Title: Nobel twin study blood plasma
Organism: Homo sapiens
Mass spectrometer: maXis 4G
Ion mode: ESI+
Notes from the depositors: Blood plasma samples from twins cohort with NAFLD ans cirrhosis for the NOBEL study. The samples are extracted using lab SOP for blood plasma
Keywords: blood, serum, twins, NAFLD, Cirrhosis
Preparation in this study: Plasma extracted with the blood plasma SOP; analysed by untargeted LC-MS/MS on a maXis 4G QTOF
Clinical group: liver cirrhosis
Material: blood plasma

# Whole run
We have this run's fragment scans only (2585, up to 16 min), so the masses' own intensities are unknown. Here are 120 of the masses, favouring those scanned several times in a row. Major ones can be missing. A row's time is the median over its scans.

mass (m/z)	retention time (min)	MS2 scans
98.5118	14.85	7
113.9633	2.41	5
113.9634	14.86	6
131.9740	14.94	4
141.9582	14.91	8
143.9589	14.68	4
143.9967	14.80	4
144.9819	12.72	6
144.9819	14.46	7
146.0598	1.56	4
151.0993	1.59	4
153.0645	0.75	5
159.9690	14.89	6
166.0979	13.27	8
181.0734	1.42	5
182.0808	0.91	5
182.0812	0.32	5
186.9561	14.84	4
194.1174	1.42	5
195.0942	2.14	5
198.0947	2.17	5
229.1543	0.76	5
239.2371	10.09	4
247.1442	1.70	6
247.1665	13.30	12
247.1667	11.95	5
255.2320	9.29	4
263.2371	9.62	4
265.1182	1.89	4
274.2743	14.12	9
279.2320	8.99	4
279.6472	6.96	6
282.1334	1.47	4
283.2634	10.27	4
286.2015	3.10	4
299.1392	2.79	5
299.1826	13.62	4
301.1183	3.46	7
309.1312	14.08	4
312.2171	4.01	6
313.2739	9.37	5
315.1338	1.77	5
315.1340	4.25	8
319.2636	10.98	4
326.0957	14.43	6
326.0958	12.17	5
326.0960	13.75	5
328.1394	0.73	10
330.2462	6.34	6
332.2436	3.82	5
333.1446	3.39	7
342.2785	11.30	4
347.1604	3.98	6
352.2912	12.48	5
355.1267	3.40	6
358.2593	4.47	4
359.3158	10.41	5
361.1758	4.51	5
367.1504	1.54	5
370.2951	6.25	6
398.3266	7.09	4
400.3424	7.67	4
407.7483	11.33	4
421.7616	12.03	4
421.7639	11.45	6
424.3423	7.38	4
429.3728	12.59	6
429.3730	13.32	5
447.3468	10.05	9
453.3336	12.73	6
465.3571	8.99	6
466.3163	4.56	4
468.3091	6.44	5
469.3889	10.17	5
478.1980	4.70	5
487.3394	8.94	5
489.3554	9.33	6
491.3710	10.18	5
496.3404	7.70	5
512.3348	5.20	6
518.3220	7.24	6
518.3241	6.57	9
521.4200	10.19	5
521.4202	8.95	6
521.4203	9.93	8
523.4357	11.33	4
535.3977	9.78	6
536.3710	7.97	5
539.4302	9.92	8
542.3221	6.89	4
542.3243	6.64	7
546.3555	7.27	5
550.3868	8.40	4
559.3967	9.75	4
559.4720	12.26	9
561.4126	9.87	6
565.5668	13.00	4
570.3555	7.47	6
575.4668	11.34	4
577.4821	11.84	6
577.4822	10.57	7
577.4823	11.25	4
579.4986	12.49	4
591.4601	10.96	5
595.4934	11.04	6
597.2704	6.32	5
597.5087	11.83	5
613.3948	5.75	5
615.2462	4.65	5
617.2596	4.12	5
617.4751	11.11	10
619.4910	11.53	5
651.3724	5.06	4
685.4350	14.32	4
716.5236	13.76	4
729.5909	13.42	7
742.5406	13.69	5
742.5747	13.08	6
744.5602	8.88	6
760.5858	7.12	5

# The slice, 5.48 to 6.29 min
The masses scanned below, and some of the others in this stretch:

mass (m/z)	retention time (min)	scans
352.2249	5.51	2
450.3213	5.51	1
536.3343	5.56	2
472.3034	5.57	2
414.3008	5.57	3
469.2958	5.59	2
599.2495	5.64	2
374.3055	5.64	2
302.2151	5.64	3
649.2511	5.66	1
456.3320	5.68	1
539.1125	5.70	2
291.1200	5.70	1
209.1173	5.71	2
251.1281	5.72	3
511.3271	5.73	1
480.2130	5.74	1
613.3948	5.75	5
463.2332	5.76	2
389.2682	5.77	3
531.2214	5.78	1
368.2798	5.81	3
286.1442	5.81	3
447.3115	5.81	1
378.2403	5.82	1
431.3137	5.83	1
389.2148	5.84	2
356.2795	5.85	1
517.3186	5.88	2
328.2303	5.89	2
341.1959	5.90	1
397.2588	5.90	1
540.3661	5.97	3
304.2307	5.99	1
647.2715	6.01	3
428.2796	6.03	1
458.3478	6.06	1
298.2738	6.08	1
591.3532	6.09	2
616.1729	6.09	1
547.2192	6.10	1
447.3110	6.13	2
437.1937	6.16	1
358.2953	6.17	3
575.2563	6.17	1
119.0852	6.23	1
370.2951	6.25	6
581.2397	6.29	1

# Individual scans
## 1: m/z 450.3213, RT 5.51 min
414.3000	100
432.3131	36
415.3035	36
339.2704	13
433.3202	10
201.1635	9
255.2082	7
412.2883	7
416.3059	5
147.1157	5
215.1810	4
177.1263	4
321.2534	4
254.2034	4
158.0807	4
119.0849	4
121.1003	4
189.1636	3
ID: [M+H]+ of C26H43NO5, probably Glycoursodeoxycholic acid, CC(CCC(=O)NCC(=O)O)C1CCC2C3C(O)CC4CC(O)CCC4(C)C3CCC12C. This scan alone may not settle the call.
Fragment ions:
- 147.1157: C11H15+
- 177.1263: C12H17O+
- 201.1635: C15H21+
- 414.3000: C26H40NO3+
Ranked candidates for C26H43NO5 [M+H]+:
- Glycoursodeoxycholic acid, CC(CCC(=O)NCC(=O)O)C1CCC2C3C(O)CC4CC(O)CCC4(C)C3CCC12C 0.78
- glycodeoxycholic acid, CC(CCC(=O)NCC(=O)O)C1CCC2C3CCC4CC(O)CCC4(C)C3CC(O)C12C 0.03
- something else 0.19

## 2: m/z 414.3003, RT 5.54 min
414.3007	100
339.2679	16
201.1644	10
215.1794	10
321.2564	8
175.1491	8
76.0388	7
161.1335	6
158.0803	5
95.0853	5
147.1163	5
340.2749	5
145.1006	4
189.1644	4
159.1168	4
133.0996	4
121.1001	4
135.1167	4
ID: Comes out with scan 1, and together they fit one molecule, C26H43NO5, as [M+H]+ there and [M+H-2H2O]+ here. So this ion is probably C26H40NO3+.
Fragment ions:
- 76.0388: C2H6NO2+
- 95.0853: C7H11+
- 121.1001: C9H13+
- 135.1167: C10H15+
- 145.1006: C11H13+
- 147.1163: C11H15+
- 158.0803: C7H12NO3+
- 159.1168: C12H15+
- 189.1644: C14H21+
- 201.1644: C15H21+
- 215.1794: C16H23+
- 321.2564: C24H33+
- 339.2679: C24H35O+
- 340.2749: C24H36O+•
- 414.3007: precursor

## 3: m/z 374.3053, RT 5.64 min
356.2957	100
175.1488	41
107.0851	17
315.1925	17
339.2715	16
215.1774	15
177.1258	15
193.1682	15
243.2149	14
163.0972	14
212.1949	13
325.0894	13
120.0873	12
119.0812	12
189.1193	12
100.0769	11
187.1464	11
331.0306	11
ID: Composition C24H40NO2+; not identified further.

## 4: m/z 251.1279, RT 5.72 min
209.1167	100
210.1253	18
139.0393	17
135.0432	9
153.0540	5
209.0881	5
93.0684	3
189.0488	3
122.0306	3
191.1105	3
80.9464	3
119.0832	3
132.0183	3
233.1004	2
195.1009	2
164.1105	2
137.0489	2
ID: Likely formula C14H18O4 ([M+H]+, ion C14H19O4+).
Fragment ions:
- 135.0432: C8H7O2+
- 139.0393: C7H7O3+
- 153.0540: C8H9O3+
- 209.1167: C12H17O3+
- 210.1253: C12H18O3+•

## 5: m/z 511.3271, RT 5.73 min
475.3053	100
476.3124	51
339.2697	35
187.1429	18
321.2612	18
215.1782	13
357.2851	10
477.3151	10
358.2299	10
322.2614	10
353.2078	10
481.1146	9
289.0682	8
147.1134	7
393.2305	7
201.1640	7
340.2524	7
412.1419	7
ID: Neutral losses: 2 H2O to 475.3053.

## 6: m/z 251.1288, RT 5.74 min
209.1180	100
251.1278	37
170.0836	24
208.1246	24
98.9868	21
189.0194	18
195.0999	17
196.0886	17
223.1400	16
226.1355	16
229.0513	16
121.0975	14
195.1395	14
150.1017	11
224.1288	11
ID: Composition C14H19O4+; not identified further. This scan alone may not settle the call.

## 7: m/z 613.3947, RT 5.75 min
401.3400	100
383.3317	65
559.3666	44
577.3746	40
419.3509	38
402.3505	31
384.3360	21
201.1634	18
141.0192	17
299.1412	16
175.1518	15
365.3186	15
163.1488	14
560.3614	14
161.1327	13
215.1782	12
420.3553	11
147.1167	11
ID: Likely formula C33H56O10 ([M+H]+, ion C33H57O10+).

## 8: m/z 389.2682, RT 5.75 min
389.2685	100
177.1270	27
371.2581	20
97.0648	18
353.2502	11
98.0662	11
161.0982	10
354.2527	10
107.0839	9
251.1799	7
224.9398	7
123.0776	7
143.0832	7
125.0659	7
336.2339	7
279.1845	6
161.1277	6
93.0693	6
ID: Composition C24H37O4+; not identified further.

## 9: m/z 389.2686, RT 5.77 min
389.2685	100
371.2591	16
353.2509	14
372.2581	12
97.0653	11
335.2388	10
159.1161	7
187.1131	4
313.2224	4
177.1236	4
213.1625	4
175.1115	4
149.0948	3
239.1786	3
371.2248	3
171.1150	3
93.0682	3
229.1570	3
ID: Likely formula C24H36O4 ([M+H]+, ion C24H37O4+).

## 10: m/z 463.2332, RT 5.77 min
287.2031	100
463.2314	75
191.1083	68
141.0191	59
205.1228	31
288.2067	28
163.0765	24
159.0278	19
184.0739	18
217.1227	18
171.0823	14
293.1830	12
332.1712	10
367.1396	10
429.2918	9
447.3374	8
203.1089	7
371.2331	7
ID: Tentative composition C25H35O8+. This scan alone may not settle the call.

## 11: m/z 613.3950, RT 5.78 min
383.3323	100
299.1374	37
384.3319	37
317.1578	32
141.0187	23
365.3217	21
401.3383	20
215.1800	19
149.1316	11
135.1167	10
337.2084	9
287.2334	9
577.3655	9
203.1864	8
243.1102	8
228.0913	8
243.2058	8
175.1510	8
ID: Composition C33H57O10+; not identified further. This scan alone may not settle the call.

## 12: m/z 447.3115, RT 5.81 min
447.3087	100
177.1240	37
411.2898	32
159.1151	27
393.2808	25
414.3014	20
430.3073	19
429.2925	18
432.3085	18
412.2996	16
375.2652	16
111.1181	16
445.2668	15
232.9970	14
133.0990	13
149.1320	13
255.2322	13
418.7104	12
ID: Tentative composition C27H43O5+. This scan alone may not settle the call.

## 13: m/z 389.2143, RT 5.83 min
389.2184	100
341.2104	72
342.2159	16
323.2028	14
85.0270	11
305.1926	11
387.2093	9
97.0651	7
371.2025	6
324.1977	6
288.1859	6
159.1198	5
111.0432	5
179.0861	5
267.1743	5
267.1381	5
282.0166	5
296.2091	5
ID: Candidate ion formulas, none certain: C23H33O3S+ 0.43. Neutral losses: CH4S to 341.2104. Fragments with one fitting formula: 97.0651 C6H9O+.

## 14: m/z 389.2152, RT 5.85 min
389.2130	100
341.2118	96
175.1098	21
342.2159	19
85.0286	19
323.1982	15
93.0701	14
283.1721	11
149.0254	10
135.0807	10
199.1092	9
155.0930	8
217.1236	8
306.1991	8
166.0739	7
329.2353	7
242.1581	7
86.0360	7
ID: Tentative composition C23H33O3S+. This scan alone may not settle the call.
Fragment ions:
- 85.0286: C4H5O2+
- 93.0701: C7H9+
- 135.0807: C9H11O+
- 283.1721: C16H27O2S+
- 341.2118: C22H29O3+
- 389.2130: precursor
Ranked candidates for C23H32O3S [M+H]+:
- 7-thiomethylspironolactone, CSC1CC2=CC(=O)CCC2(C)C2CCC3(C)C(CCC34CCC(=O)O4)C12 0.27
- CSC1CC(=O)C=C2CCC3C(CCC4(C)C3CCC43CCC(=O)O3)C21C 0.03
- CSC1C=C2CC(=O)CCC2(C)C2CCC3(C)C(CCC34CCC(=O)O4)C12 0.03
- CC(=O)SC1CC2=CC(=O)CCC2(C)C2CCC3(C)C(CCC34CCO4)C12 0.03
- something else 0.64

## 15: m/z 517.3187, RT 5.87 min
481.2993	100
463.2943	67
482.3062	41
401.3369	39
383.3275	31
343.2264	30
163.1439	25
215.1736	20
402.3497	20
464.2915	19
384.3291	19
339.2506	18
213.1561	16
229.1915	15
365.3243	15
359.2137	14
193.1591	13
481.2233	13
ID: Fragments with one fitting formula: 163.1439 C7H19N2O2+.

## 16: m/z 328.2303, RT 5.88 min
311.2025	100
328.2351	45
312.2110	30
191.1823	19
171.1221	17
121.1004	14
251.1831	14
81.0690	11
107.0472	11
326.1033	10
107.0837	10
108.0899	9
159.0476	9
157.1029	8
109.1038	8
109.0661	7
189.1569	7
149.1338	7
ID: Tentative composition C18H34NO2S+.

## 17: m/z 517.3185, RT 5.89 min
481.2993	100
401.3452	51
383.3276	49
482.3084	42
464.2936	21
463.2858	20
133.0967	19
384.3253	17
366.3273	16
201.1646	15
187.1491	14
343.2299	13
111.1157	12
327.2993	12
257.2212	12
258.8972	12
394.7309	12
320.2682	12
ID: Neutral losses: 3 H2O to 463.2858. Fragments with one fitting formula: 133.0967 C5H13N2O2+.

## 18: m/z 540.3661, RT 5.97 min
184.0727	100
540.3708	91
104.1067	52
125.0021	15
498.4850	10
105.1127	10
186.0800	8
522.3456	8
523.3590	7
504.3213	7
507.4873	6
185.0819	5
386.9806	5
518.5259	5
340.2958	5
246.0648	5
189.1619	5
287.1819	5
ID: Candidate ion formulas, none certain: C26H55NO8P+ 0.25. Fragments with one fitting formula: 104.1067 C5H14NO+. Often a marker: 104.1067 (choline); isomers are possible.

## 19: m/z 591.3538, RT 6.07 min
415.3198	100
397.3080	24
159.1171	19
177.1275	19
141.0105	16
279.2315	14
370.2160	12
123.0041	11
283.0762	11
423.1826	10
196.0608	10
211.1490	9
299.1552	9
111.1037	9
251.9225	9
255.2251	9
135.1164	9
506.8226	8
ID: Tentative composition C33H51O9+. Class: Steroids and steroid derivatives. This scan alone may not settle the call.
Fragment ions:
- 135.1164: C10H15+
- 159.1171: C12H15+
- 177.1275: C12H17O+
- 279.2315: C18H31O2+
- 415.3198: C27H43O3+

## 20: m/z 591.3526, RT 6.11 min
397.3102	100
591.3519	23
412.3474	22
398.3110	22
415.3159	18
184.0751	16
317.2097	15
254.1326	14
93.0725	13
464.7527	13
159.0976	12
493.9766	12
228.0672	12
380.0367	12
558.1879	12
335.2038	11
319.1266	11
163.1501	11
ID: Tentative composition C33H51O9+. This scan alone may not settle the call. Some main peaks are unassigned, so the spectrum may be mixed.

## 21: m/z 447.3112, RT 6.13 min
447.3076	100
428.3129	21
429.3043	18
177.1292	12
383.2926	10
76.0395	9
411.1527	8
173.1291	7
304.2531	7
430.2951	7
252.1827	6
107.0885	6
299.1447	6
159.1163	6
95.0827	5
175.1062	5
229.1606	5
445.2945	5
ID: Tentative composition C27H43O5+. This scan alone may not settle the call.

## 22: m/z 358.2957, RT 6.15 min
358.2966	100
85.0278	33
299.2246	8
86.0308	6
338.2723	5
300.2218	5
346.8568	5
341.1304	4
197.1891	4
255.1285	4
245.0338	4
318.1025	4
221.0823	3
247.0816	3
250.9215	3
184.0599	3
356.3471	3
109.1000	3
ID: Tentative composition C20H40NO4+. This scan alone may not settle the call.

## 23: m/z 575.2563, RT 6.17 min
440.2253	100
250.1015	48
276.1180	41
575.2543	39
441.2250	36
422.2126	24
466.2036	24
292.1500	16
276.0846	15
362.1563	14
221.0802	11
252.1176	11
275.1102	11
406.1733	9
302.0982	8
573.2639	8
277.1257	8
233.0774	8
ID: [M+H]+ of C33H35FN2O6: para-Hydroxyatorvastatin, CC(C)c1c(C(=O)Nc2ccc(O)cc2)c(-c2ccccc2)c(-c2ccc(F)cc2)n1CCC(O)CC(O)CC(=O)O, or an isomer much like it. Class: Pyrroles.
Fragment ions:
- 221.0802: C12H13O4+
- 233.0774: C8H13N2O6+
- 250.1015: C17H13FN+
- 252.1176: C17H15FN+
- 275.1102: C19H14FN+•
- 276.1180: C19H15FN+
- 292.1500: C20H19FN+
- 302.0982: C20H13FNO+
- 422.2126: C26H29FNO3+
- 466.2036: C30H27FN2O2+•
- 575.2543: precursor
Ranked candidates for C33H35FN2O6 [M+H]+:
- para-Hydroxyatorvastatin, CC(C)c1c(C(=O)Nc2ccc(O)cc2)c(-c2ccccc2)c(-c2ccc(F)cc2)n1CCC(O)CC(O)CC(=O)O 0.39
- ortho-Hydroxyatorvastatin, CC(C)c1c(C(=O)Nc2ccccc2O)c(-c2ccccc2)c(-c2ccc(F)cc2)n1CCC(O)CC(O)CC(=O)O 0.12
- something else 0.49

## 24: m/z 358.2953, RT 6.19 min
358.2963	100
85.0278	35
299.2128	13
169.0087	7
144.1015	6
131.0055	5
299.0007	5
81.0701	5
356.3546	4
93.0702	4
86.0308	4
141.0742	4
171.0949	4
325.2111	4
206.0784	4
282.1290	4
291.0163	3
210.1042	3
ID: Tentative composition C20H40NO4+.

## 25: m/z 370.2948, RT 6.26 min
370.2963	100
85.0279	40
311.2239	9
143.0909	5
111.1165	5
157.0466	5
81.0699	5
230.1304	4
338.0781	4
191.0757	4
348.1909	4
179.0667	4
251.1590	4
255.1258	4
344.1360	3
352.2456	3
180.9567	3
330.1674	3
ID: Tentative composition C21H40NO4+.
Fragment ions:
- 81.0699: C6H9+
- 85.0279: C4H5O2+
- 111.1165: C8H15+
- 370.2963: precursor

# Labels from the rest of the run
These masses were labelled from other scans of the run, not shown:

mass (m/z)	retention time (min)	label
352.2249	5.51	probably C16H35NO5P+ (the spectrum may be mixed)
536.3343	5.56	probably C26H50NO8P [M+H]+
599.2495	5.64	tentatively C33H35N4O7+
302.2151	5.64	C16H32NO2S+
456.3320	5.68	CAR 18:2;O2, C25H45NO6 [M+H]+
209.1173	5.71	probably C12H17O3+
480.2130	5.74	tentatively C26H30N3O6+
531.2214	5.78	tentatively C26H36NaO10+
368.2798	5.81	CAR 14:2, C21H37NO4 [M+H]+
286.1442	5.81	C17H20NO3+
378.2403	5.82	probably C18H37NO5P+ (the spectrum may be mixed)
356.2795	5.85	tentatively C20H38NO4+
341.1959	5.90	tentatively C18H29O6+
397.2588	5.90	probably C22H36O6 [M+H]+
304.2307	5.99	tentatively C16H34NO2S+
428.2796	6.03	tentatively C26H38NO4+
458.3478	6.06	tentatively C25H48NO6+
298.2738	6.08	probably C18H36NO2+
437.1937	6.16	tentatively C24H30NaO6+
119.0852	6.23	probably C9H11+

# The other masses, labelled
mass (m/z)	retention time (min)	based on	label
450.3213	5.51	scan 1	likely Glycoursodeoxycholic acid, C26H43NO5 [M+H]+
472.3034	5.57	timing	probably [M+Na]+ of the molecule that gives 450.3213 (likely Glycoursodeoxycholic acid)
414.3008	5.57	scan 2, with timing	probably [M+H-2H2O]+ of the molecule that gives 450.3213 (likely Glycoursodeoxycholic acid)
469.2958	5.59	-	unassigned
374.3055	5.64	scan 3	probably C24H40NO2+
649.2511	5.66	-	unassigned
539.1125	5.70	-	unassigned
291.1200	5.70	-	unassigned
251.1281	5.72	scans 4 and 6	probably C14H18O4 [M+H]+
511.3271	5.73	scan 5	unassigned
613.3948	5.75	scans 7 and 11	probably C33H56O10 [M+H]+
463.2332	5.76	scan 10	tentatively C25H35O8+
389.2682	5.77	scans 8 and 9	probably C24H36O4 [M+H]+
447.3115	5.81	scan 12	tentatively C27H43O5+
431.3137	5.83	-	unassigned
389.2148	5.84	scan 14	tentatively C23H33O3S+
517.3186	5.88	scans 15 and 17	unassigned
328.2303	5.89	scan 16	tentatively C18H34NO2S+
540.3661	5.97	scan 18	unassigned
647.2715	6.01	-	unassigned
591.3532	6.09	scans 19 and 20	tentatively C33H51O9+
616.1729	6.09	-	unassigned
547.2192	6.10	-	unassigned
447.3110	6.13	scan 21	tentatively C27H43O5+
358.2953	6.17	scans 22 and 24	tentatively C20H40NO4+
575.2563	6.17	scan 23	para-Hydroxyatorvastatin or an isomer, C33H35FN2O6 [M+H]+
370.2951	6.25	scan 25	tentatively C21H40NO4+
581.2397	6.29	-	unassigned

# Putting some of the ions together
- At 5.51 min, 3 masses probably come from one molecule, likely Glycoursodeoxycholic acid (C26H43NO5): 450.3213 [M+H]+, 472.3034 [M+Na]+ and 414.3008 [M+H-2H2O]+.